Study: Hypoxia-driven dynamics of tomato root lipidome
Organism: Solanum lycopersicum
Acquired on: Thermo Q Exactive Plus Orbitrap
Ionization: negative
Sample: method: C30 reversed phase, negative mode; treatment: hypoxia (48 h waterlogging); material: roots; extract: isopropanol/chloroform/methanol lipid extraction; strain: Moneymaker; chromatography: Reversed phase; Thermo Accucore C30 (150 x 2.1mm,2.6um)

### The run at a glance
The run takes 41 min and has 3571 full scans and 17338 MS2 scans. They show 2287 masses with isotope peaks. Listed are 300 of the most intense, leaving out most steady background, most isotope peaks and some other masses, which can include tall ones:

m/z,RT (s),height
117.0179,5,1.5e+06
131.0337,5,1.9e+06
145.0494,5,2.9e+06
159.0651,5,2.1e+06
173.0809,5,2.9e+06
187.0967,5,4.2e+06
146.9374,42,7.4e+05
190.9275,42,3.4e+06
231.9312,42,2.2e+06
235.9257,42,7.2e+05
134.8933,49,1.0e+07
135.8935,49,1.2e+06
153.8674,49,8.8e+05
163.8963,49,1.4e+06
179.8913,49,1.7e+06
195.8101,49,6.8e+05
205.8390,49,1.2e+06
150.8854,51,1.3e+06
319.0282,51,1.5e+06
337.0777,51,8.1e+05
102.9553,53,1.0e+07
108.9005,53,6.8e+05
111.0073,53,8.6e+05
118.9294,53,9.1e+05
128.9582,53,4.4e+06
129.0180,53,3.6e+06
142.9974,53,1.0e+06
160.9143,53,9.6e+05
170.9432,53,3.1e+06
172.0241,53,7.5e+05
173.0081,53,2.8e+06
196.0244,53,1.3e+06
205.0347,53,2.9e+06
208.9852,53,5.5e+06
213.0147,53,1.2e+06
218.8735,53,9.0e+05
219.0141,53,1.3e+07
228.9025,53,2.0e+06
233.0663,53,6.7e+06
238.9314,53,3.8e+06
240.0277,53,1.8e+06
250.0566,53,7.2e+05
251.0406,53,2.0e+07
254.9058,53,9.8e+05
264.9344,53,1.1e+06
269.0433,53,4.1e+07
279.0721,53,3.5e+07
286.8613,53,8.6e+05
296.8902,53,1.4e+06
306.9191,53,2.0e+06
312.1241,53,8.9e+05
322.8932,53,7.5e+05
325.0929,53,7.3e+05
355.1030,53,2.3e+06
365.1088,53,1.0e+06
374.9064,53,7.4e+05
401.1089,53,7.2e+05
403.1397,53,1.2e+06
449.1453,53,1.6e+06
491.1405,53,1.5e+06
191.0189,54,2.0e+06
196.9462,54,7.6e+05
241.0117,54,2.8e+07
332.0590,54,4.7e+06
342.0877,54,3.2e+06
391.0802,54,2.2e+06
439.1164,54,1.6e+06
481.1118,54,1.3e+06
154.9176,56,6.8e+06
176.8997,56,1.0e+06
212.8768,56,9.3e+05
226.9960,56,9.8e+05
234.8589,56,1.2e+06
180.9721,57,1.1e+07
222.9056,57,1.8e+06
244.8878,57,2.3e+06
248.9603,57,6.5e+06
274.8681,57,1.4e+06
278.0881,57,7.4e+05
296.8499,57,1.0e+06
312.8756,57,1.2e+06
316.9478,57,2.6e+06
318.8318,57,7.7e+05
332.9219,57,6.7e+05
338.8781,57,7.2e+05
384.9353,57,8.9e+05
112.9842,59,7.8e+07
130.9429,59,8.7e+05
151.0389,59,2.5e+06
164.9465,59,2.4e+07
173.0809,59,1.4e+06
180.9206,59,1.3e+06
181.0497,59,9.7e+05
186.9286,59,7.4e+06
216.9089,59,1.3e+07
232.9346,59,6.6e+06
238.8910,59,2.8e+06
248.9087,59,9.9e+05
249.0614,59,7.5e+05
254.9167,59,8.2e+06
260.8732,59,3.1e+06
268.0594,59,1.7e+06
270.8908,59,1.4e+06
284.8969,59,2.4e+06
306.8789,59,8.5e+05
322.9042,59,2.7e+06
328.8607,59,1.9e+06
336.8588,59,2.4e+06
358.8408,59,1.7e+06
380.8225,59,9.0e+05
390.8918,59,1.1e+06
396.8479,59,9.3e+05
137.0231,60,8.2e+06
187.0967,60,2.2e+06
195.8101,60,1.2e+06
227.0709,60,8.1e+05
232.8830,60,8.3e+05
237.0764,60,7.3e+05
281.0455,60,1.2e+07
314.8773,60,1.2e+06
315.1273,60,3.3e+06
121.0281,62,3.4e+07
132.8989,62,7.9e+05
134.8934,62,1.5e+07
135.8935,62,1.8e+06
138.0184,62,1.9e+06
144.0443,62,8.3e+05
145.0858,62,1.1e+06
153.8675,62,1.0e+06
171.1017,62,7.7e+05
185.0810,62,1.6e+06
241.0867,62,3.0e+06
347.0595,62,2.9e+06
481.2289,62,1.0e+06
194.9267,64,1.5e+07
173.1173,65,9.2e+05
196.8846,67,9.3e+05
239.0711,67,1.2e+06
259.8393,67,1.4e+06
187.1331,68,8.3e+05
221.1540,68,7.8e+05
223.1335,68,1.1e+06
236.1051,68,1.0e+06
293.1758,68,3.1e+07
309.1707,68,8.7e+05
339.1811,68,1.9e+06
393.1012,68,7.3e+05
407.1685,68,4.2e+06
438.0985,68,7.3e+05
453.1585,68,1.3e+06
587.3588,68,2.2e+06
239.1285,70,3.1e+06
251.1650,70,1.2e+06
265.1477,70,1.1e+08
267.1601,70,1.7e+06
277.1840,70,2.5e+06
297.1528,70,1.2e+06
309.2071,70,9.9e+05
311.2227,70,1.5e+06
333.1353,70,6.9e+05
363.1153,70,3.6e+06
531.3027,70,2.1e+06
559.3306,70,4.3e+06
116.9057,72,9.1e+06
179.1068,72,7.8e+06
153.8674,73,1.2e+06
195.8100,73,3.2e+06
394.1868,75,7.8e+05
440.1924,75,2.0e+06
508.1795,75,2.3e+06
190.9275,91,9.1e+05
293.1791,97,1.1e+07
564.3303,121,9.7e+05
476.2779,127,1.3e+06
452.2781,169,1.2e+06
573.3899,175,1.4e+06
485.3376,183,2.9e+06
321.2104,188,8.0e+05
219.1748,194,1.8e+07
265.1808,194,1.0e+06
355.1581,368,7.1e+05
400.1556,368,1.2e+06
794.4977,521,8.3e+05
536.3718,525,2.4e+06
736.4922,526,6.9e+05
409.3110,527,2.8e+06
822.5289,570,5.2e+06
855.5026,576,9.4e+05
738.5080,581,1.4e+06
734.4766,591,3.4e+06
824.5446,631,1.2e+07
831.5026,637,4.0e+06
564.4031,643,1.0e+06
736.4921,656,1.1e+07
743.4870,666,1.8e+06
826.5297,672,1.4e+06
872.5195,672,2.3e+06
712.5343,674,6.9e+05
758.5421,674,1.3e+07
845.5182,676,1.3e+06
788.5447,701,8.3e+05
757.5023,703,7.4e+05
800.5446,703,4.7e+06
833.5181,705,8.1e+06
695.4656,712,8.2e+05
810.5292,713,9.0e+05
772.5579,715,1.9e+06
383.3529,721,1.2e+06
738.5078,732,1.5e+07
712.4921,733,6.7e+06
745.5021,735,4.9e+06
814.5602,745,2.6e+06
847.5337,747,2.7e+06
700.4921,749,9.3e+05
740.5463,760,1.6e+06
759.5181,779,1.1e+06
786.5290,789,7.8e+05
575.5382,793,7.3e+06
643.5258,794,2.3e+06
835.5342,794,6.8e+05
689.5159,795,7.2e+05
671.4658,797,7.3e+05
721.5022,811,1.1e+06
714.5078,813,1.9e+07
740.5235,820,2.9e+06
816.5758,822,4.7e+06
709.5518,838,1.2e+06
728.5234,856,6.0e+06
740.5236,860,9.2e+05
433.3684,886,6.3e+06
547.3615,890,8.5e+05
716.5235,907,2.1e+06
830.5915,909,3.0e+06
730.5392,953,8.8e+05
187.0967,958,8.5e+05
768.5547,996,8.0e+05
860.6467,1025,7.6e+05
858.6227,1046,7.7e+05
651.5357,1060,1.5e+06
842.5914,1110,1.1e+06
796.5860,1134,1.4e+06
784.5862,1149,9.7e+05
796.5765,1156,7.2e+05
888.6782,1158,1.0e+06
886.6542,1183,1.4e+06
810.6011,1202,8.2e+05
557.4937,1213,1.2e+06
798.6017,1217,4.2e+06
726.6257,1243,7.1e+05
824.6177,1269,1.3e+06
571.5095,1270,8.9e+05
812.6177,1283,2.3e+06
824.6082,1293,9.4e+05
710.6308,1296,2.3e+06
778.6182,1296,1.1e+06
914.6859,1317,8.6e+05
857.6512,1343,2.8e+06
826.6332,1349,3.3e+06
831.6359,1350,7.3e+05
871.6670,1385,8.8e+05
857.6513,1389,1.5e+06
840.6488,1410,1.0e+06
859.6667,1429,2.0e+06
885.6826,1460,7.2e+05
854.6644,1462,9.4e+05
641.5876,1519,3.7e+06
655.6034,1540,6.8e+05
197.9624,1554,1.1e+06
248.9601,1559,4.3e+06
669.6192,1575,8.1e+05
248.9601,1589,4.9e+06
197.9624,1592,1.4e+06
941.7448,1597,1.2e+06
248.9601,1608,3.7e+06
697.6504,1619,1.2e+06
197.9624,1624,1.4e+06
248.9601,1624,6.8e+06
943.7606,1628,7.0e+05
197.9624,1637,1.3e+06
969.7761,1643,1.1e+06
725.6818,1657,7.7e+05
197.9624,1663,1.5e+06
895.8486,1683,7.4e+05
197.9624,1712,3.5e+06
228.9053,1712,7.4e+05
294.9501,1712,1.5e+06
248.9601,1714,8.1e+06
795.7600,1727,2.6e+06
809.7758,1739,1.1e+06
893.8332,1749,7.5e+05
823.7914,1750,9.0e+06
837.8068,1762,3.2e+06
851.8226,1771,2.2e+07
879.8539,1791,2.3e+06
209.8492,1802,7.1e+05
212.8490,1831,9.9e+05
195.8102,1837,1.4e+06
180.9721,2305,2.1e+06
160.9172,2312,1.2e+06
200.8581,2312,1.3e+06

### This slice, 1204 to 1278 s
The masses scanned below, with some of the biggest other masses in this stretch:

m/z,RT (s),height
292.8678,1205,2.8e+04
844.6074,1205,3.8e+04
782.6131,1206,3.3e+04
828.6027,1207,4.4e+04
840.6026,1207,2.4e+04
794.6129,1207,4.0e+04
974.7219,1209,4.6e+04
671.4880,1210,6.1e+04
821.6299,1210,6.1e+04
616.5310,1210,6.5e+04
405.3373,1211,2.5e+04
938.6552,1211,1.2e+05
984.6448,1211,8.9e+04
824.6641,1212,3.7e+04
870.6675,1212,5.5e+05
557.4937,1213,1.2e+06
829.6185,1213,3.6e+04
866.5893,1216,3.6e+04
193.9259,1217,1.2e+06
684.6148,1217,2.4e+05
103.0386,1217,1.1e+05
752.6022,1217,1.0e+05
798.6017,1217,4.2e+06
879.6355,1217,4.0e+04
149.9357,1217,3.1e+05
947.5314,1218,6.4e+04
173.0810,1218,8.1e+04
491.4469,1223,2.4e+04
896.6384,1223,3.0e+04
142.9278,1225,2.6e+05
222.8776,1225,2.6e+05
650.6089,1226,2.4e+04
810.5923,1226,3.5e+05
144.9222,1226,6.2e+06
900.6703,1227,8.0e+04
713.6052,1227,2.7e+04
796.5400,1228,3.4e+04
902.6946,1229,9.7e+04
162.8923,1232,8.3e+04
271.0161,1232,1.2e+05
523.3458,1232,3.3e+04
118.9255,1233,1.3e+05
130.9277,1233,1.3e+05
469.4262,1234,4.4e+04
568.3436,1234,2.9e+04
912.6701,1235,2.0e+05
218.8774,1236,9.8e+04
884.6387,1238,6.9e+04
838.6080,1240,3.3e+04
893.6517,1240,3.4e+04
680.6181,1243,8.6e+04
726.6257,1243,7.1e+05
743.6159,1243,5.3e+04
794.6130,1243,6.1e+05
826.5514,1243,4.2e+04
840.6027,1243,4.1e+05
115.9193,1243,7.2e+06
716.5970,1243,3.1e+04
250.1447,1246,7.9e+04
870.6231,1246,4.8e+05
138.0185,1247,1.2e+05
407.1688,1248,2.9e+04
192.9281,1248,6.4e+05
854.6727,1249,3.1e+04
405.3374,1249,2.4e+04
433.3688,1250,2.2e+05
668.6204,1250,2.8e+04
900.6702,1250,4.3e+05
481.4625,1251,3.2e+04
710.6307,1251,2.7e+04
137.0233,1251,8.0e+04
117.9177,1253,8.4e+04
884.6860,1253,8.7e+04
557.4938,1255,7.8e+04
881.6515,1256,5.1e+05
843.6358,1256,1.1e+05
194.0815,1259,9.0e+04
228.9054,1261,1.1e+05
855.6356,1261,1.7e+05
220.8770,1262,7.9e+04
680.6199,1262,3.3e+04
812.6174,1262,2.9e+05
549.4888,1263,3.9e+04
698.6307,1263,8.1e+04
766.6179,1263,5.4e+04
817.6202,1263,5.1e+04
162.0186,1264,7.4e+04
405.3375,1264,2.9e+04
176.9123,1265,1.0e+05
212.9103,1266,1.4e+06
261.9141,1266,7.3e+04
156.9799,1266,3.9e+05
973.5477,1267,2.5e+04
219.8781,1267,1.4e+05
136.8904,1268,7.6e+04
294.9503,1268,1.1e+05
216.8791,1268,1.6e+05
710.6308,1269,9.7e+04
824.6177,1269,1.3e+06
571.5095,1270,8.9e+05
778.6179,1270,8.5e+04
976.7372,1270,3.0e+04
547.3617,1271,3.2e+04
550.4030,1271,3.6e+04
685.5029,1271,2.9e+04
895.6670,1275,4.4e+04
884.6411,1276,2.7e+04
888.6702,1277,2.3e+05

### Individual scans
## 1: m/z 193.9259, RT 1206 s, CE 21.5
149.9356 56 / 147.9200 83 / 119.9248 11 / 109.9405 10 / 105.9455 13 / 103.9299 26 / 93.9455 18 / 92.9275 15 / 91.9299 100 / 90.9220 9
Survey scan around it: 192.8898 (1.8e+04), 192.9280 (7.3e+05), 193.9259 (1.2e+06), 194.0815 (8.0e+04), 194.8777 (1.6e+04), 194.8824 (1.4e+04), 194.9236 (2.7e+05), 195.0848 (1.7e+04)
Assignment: Reads as inorganic or metal-containing ion.

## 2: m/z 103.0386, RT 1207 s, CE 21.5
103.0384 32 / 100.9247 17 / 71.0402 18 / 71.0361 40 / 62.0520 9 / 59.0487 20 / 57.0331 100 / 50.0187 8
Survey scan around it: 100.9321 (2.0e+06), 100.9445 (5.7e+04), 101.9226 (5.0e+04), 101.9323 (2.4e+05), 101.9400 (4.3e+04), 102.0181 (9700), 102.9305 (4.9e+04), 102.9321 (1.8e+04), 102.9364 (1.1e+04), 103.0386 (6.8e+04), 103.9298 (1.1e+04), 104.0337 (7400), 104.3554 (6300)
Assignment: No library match. No formula scored well. Neutral losses: CH2O2 to 57.0331. The spectrum may be mixed.

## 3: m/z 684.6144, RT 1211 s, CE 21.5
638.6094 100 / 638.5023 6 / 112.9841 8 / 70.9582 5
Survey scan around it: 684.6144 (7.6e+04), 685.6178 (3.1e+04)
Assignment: Ion formula C41H82NO6-; adduct and structure open.

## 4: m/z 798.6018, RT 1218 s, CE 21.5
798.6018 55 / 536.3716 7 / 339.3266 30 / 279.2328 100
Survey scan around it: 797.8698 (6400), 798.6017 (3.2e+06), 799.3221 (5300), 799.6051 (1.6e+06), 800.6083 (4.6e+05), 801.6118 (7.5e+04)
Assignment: Peaks explained: 339.3266 C22H43O2-, 279.2328 C18H31O2-. phosphatidylethanolamine; PE 18:2_22:0; C45H86NO8P; [M-H]-.

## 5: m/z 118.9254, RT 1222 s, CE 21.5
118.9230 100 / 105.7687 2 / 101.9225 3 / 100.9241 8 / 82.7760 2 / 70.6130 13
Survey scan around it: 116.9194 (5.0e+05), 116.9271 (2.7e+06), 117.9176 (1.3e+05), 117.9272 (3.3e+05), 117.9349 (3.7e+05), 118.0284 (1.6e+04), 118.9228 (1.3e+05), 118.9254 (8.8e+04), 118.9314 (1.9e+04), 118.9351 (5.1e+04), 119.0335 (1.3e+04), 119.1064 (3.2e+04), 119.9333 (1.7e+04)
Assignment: Reads as inorganic or metal-containing ion. A better scan would help confirm this. The spectrum may be mixed.

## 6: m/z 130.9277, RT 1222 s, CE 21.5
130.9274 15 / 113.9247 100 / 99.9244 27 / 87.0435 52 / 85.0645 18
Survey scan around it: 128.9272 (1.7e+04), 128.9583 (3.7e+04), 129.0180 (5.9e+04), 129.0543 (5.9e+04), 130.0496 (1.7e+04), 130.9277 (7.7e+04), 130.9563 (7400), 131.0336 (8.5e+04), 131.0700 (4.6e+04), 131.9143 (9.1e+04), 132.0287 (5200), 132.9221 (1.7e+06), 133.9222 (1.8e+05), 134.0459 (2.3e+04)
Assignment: Reads as inorganic or metal-containing ion. The spectrum may be mixed.

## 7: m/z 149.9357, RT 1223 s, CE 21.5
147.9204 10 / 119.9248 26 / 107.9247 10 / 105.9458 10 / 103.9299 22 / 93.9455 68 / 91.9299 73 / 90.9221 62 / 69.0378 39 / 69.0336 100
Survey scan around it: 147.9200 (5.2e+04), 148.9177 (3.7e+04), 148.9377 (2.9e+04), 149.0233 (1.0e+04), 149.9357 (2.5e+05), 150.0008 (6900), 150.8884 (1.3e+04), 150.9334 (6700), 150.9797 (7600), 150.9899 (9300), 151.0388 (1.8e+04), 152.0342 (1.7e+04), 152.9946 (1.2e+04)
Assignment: Reads as inorganic or metal-containing ion.

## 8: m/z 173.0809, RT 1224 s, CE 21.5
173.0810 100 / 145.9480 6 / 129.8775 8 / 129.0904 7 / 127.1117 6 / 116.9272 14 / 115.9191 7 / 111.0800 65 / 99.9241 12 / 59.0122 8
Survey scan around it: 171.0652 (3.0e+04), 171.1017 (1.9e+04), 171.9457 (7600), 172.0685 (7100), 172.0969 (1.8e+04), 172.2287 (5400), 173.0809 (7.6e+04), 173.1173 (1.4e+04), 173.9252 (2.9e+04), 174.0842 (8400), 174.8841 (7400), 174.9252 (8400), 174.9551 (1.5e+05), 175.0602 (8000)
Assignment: Reads as inorganic or metal-containing ion. A better scan would help confirm this.

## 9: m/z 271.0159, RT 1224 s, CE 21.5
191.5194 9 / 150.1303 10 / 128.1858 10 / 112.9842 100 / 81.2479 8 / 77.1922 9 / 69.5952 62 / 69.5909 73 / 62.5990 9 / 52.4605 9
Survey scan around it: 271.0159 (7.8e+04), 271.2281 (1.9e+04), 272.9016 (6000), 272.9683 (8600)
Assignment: Reads as inorganic or metal-containing ion. A better scan would help confirm this.

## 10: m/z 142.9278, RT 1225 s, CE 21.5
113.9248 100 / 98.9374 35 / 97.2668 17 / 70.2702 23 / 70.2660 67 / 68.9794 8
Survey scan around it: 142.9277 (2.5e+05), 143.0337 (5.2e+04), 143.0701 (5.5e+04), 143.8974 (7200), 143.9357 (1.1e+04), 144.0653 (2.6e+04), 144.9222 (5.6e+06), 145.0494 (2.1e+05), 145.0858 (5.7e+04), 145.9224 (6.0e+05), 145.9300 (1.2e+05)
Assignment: Reads as inorganic or metal-containing ion. A better scan would help confirm this.

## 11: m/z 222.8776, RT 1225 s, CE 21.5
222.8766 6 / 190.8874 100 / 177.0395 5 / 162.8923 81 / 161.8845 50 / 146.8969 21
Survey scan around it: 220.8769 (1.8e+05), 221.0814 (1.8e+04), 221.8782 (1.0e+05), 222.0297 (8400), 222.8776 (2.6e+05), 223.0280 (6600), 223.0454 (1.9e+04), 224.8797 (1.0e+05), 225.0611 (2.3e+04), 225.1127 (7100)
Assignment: Reads as inorganic or metal-containing ion.

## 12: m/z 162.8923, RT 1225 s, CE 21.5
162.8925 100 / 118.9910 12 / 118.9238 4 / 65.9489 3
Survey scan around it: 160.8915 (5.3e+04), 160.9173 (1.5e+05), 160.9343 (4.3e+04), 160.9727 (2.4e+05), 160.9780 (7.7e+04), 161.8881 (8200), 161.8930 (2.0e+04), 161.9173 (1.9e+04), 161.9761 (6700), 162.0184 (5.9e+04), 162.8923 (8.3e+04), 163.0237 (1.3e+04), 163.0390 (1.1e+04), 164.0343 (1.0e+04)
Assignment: Reads as inorganic or metal-containing ion. A better scan would help confirm this.

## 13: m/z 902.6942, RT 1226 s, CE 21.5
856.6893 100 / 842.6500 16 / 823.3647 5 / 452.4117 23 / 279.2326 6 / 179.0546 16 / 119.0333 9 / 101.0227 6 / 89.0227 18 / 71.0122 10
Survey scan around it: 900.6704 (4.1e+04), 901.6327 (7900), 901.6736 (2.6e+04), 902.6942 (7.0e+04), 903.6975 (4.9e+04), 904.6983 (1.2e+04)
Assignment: Assigned ions: 856.6893 C49H94NO10-, 452.4117 C28H54NO3-, 279.2326 C18H31O2-. Ion formula C50H96NO12-; adduct and structure open.

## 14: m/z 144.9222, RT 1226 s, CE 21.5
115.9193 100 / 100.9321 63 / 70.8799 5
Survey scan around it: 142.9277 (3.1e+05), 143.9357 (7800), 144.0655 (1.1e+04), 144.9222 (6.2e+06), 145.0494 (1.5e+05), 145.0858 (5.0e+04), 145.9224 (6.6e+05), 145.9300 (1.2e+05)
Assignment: Reads as inorganic or metal-containing ion.

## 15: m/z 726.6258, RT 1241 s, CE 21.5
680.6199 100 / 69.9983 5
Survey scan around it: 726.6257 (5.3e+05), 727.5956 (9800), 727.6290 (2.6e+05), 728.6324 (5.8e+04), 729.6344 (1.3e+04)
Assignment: Ion formula C43H84NO7-; adduct and structure open.

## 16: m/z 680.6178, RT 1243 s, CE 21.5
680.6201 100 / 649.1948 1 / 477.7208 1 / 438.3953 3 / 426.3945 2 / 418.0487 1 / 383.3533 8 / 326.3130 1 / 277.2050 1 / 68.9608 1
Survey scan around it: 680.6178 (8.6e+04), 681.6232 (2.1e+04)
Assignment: Comes out with scan 15, and together they fit one molecule, C42H83NO5, as [M+HCOO]- there and [M-H]- here. The ion is then C42H82NO5-.

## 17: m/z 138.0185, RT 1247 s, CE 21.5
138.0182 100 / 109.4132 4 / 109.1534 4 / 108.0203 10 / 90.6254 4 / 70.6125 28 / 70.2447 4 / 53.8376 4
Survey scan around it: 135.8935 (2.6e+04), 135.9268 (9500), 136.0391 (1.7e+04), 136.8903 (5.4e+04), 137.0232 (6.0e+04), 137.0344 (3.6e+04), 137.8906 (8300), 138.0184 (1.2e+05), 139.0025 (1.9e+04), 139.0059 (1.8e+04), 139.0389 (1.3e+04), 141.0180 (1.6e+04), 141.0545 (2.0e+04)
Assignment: Reads as inorganic or metal-containing ion. A better scan would help confirm this.

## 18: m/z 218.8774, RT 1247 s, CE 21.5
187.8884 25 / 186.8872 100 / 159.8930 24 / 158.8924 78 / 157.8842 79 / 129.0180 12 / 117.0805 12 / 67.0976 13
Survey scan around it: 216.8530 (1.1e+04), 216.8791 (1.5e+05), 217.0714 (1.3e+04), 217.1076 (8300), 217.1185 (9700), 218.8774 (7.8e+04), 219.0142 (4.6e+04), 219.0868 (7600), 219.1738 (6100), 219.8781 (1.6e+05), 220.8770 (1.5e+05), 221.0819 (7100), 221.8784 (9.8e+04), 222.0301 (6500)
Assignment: Reads as inorganic or metal-containing ion.

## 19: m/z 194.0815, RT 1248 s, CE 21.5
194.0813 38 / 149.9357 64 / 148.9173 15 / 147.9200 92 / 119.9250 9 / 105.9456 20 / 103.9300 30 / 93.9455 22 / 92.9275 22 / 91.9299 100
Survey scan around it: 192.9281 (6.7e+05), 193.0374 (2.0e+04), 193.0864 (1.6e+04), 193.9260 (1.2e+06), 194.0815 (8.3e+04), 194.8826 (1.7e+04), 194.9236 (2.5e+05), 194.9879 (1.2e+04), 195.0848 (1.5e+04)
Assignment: Reads as inorganic or metal-containing ion. The spectrum may be mixed.

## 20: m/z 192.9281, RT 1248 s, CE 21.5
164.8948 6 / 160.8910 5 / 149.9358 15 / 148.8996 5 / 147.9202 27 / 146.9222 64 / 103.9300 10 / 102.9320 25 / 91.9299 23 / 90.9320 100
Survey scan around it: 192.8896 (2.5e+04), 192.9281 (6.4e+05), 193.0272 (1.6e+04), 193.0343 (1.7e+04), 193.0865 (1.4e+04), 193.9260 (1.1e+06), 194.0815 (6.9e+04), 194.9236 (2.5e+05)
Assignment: Reads as inorganic or metal-containing ion.

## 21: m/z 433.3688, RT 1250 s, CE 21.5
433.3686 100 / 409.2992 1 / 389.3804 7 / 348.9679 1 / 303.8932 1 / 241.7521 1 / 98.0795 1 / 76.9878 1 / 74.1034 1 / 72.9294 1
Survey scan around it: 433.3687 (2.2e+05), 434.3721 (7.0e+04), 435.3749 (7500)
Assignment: Tentative composition C28H49O3-.

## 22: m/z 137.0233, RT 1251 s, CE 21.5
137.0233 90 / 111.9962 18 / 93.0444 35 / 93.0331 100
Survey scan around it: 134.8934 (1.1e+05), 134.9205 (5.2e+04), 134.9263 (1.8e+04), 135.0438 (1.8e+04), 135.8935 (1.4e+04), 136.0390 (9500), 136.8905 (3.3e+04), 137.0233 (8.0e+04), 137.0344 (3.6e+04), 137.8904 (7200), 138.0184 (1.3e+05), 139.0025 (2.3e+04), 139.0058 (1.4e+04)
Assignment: Reads as inorganic or metal-containing ion. A better scan would help confirm this.

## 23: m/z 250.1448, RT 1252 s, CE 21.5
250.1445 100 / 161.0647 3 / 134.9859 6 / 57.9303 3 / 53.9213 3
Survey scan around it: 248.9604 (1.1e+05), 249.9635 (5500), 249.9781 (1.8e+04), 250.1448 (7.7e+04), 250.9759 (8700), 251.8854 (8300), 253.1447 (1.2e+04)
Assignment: Reads as inorganic or metal-containing ion. A better scan would help confirm this.

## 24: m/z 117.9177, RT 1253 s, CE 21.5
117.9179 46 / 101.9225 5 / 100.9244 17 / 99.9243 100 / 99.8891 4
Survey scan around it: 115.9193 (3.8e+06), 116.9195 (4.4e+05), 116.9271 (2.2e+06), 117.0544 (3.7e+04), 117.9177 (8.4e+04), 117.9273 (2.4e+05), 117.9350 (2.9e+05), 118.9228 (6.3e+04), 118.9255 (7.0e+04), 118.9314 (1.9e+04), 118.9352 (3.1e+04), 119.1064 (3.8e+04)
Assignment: Reads as inorganic or metal-containing ion. A better scan would help confirm this. The spectrum may be mixed.

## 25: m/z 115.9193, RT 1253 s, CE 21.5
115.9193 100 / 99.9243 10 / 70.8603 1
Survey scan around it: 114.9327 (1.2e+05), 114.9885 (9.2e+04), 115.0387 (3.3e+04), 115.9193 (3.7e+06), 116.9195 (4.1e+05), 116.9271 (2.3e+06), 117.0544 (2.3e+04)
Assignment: Reads as inorganic or metal-containing ion. A better scan would help confirm this.

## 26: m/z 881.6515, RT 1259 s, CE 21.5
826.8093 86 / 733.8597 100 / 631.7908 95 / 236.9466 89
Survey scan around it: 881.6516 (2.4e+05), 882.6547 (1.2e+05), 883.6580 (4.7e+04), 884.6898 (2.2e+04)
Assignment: Tentative composition C54H89O9-. A better scan would help confirm this. Much of the strong signal is not assigned to this ion.

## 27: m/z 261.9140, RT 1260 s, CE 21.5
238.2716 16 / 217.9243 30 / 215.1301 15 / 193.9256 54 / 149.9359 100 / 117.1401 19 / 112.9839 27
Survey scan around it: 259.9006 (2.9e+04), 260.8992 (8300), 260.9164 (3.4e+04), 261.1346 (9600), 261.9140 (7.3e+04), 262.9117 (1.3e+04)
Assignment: Reads as inorganic or metal-containing ion.

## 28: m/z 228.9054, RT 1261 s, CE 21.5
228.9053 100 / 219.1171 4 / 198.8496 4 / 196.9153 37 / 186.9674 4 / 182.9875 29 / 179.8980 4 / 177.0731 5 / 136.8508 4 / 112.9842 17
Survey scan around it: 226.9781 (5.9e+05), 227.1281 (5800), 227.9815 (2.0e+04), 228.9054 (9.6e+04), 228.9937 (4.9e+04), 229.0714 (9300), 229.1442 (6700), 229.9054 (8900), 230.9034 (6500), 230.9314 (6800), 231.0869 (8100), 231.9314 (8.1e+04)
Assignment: Reads as inorganic or metal-containing ion.

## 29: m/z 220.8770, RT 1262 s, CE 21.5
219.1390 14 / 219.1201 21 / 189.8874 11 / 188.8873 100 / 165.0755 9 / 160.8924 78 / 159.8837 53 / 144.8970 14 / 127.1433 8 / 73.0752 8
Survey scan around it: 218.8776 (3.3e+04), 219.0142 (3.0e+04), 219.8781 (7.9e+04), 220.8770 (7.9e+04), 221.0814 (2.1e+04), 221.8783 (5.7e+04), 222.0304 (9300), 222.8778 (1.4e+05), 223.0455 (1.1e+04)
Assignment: Reads as inorganic or metal-containing ion.

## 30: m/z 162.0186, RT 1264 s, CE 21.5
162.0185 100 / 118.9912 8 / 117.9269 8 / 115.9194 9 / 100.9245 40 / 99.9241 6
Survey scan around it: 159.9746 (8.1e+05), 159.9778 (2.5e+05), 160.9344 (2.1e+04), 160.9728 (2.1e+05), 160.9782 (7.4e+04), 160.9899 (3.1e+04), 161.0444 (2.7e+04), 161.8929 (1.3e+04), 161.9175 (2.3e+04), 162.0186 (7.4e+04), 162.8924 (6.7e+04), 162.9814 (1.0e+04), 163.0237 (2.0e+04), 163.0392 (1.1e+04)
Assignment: Reads as inorganic or metal-containing ion.

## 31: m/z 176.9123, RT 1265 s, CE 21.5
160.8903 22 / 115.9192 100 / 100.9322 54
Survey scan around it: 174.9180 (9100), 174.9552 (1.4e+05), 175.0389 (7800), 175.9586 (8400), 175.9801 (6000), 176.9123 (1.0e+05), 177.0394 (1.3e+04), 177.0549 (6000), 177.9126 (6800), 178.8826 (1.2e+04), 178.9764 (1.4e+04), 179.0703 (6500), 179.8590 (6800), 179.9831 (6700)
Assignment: Reads as inorganic or metal-containing ion.

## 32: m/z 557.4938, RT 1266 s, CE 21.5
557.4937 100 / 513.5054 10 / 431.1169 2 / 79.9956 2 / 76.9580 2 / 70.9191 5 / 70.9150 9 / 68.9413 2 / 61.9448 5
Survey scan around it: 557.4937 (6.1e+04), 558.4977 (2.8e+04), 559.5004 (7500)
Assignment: Tentative composition C37H65O3-.

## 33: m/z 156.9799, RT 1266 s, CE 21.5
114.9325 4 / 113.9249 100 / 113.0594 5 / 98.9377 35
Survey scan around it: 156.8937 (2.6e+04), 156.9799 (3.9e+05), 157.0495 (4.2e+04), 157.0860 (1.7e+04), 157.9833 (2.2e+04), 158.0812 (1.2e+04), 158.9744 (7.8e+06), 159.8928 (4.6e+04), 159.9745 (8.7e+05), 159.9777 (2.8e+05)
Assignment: Reads as inorganic or metal-containing ion.

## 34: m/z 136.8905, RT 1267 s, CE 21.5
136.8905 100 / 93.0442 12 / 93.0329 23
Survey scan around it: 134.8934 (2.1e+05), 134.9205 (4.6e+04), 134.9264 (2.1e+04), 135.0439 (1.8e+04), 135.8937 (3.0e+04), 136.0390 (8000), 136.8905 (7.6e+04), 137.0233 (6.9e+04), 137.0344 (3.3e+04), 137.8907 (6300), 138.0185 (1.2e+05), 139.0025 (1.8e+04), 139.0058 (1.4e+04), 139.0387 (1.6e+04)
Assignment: Reads as inorganic or metal-containing ion. A better scan would help confirm this. The spectrum may be mixed.

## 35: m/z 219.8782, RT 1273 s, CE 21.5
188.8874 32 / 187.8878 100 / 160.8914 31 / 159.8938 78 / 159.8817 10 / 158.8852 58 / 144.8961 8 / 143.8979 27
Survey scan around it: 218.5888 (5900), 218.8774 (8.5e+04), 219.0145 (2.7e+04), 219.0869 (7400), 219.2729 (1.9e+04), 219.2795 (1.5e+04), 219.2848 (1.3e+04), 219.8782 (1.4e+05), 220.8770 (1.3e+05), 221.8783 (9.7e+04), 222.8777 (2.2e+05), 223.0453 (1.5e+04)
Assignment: Reads as inorganic or metal-containing ion.

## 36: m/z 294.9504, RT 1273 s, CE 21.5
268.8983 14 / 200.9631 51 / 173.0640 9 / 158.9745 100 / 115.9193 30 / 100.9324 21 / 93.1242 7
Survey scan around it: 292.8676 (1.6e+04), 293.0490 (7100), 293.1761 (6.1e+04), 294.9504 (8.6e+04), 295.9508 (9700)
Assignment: Reads as inorganic or metal-containing ion.

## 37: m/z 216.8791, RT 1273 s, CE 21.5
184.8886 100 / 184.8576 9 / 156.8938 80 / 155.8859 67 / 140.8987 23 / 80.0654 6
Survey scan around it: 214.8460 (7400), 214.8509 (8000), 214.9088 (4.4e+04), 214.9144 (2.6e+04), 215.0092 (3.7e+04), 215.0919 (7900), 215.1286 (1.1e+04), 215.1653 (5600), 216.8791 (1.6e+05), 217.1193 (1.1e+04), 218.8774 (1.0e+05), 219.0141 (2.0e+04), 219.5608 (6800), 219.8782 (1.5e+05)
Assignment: Reads as inorganic or metal-containing ion.

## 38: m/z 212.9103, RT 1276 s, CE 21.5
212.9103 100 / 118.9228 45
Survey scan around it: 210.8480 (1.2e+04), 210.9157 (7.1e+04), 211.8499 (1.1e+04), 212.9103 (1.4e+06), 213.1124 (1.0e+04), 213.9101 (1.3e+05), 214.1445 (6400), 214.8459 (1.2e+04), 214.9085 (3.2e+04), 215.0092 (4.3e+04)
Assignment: Reads as inorganic or metal-containing ion.

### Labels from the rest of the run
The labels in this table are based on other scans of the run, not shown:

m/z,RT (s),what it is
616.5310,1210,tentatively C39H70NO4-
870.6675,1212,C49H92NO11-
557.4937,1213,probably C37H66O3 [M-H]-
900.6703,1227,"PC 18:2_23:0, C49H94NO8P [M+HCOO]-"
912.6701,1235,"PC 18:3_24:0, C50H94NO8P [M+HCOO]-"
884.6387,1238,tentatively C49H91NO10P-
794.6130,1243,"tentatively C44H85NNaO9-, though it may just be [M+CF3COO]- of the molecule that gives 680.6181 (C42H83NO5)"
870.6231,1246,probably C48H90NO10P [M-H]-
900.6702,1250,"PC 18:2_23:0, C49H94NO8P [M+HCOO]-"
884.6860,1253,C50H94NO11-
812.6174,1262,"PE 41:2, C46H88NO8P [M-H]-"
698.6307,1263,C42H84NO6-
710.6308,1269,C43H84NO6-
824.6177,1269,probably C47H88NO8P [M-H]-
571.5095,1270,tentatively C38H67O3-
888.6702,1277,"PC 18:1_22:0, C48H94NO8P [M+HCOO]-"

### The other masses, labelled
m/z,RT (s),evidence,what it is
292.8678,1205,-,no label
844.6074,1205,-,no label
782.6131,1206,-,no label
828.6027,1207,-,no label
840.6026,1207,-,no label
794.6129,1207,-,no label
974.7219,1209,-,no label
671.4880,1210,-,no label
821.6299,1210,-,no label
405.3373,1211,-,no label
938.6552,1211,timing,probably [M+HCOO+HCOONa]- of the molecule that gives 870.6675 (C48H91NO9)
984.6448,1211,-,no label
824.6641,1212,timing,probably [M-H]- of the molecule that gives 870.6675 (C48H91NO9)
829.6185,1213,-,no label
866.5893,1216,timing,probably [M-H+HCOONa]- of the molecule that gives 798.6017 (PE 18:2_22:0)
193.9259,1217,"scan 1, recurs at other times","probably an inorganic or metal-containing ion (perhaps background, or a peak's tail)"
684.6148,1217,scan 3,C41H82NO6-
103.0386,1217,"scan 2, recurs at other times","no label (perhaps background, or a peak's tail)"
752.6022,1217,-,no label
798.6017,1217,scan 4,"PE 18:2_22:0, C45H86NO8P [M-H]-"
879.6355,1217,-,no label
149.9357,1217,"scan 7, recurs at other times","probably an inorganic or metal-containing ion (perhaps background, or a peak's tail)"
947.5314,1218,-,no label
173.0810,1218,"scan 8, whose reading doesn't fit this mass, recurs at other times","no label (perhaps background, or a peak's tail)"
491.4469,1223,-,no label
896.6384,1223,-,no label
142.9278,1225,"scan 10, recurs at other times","probably an inorganic or metal-containing ion (perhaps background, or a peak's tail)"
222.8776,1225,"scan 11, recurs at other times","probably an inorganic or metal-containing ion (perhaps background, or a peak's tail)"
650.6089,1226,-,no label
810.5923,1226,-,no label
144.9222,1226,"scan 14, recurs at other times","probably an inorganic or metal-containing ion (perhaps background, or a peak's tail)"
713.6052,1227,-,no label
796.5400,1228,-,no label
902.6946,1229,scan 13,C50H96NO12-
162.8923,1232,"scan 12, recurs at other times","probably an inorganic or metal-containing ion (perhaps background, or a peak's tail)"
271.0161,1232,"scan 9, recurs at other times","probably an inorganic or metal-containing ion (perhaps background, or a peak's tail)"
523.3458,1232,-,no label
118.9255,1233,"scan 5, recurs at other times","probably an inorganic or metal-containing ion (perhaps background, or a peak's tail)"
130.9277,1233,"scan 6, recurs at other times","probably an inorganic or metal-containing ion (perhaps background, or a peak's tail)"
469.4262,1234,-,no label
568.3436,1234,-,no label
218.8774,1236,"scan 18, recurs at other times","probably an inorganic or metal-containing ion (perhaps background, or a peak's tail)"
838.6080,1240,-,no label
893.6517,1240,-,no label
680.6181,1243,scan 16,probably C42H83NO5 [M-H]-
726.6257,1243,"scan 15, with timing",probably [M+HCOO]- of the molecule that gives 680.6181 (C42H83NO5)
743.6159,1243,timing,probably [M+NO3]- of the molecule that gives 680.6181 (C42H83NO5)
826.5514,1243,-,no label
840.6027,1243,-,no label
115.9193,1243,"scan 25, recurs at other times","probably an inorganic or metal-containing ion (perhaps background, or a peak's tail)"
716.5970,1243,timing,probably [M+Cl]- of the molecule that gives 680.6181 (C42H83NO5)
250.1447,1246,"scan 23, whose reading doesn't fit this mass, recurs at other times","no label (perhaps background, or a peak's tail)"
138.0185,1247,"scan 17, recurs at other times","probably an inorganic or metal-containing ion (perhaps background, or a peak's tail)"
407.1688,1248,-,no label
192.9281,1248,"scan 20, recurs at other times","probably an inorganic or metal-containing ion (perhaps background, or a peak's tail)"
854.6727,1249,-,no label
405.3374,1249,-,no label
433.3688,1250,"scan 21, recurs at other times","tentatively C28H49O3- (perhaps background, or a peak's tail)"
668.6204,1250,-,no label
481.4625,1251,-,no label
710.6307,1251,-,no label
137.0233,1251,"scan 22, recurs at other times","probably an inorganic or metal-containing ion (perhaps background, or a peak's tail)"
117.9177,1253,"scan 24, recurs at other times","probably an inorganic or metal-containing ion (perhaps background, or a peak's tail)"
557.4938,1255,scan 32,tentatively C37H65O3-
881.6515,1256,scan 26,tentatively C54H89O9- (the spectrum may be mixed)
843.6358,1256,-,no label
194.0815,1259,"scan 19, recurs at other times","probably an inorganic or metal-containing ion (perhaps background, or a peak's tail)"
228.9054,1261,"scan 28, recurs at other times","probably an inorganic or metal-containing ion (perhaps background, or a peak's tail)"
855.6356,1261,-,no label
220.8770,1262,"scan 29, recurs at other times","probably an inorganic or metal-containing ion (perhaps background, or a peak's tail)"
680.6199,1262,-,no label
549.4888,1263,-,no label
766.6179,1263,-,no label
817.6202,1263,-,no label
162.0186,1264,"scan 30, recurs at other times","probably an inorganic or metal-containing ion (perhaps background, or a peak's tail)"
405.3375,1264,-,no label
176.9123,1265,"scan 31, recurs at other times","probably an inorganic or metal-containing ion (perhaps background, or a peak's tail)"
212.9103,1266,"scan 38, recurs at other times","probably an inorganic or metal-containing ion (perhaps background, or a peak's tail)"
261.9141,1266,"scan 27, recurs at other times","probably an inorganic or metal-containing ion (perhaps background, or a peak's tail)"
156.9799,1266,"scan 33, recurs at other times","probably an inorganic or metal-containing ion (perhaps background, or a peak's tail)"
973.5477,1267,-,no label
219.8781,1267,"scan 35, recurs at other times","probably an inorganic or metal-containing ion (perhaps background, or a peak's tail)"
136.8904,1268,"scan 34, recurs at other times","probably an inorganic or metal-containing ion (perhaps background, or a peak's tail)"
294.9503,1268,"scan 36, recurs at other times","probably an inorganic or metal-containing ion (perhaps background, or a peak's tail)"
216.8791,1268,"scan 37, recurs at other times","probably an inorganic or metal-containing ion (perhaps background, or a peak's tail)"
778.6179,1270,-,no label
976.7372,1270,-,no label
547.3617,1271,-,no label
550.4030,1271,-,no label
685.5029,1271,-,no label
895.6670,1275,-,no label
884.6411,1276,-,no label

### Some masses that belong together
- At 1212 s, 3 masses probably come from one molecule, C48H91NO9: 870.6675 [M+HCOO]-, 824.6641 [M-H]- and 938.6552 [M+HCOO+HCOONa]-.
- At 1217 s, 2 masses probably come from one molecule, PE 18:2_22:0 (C45H86NO8P): 798.6017 [M-H]- and 866.5893 [M-H+HCOONa]-.
- At 1243 s, 4 masses probably come from one molecule, C42H83NO5: 680.6181 [M-H]-, 726.6257 [M+HCOO]-, 716.5970 [M+Cl]- and 743.6159 [M+NO3]-.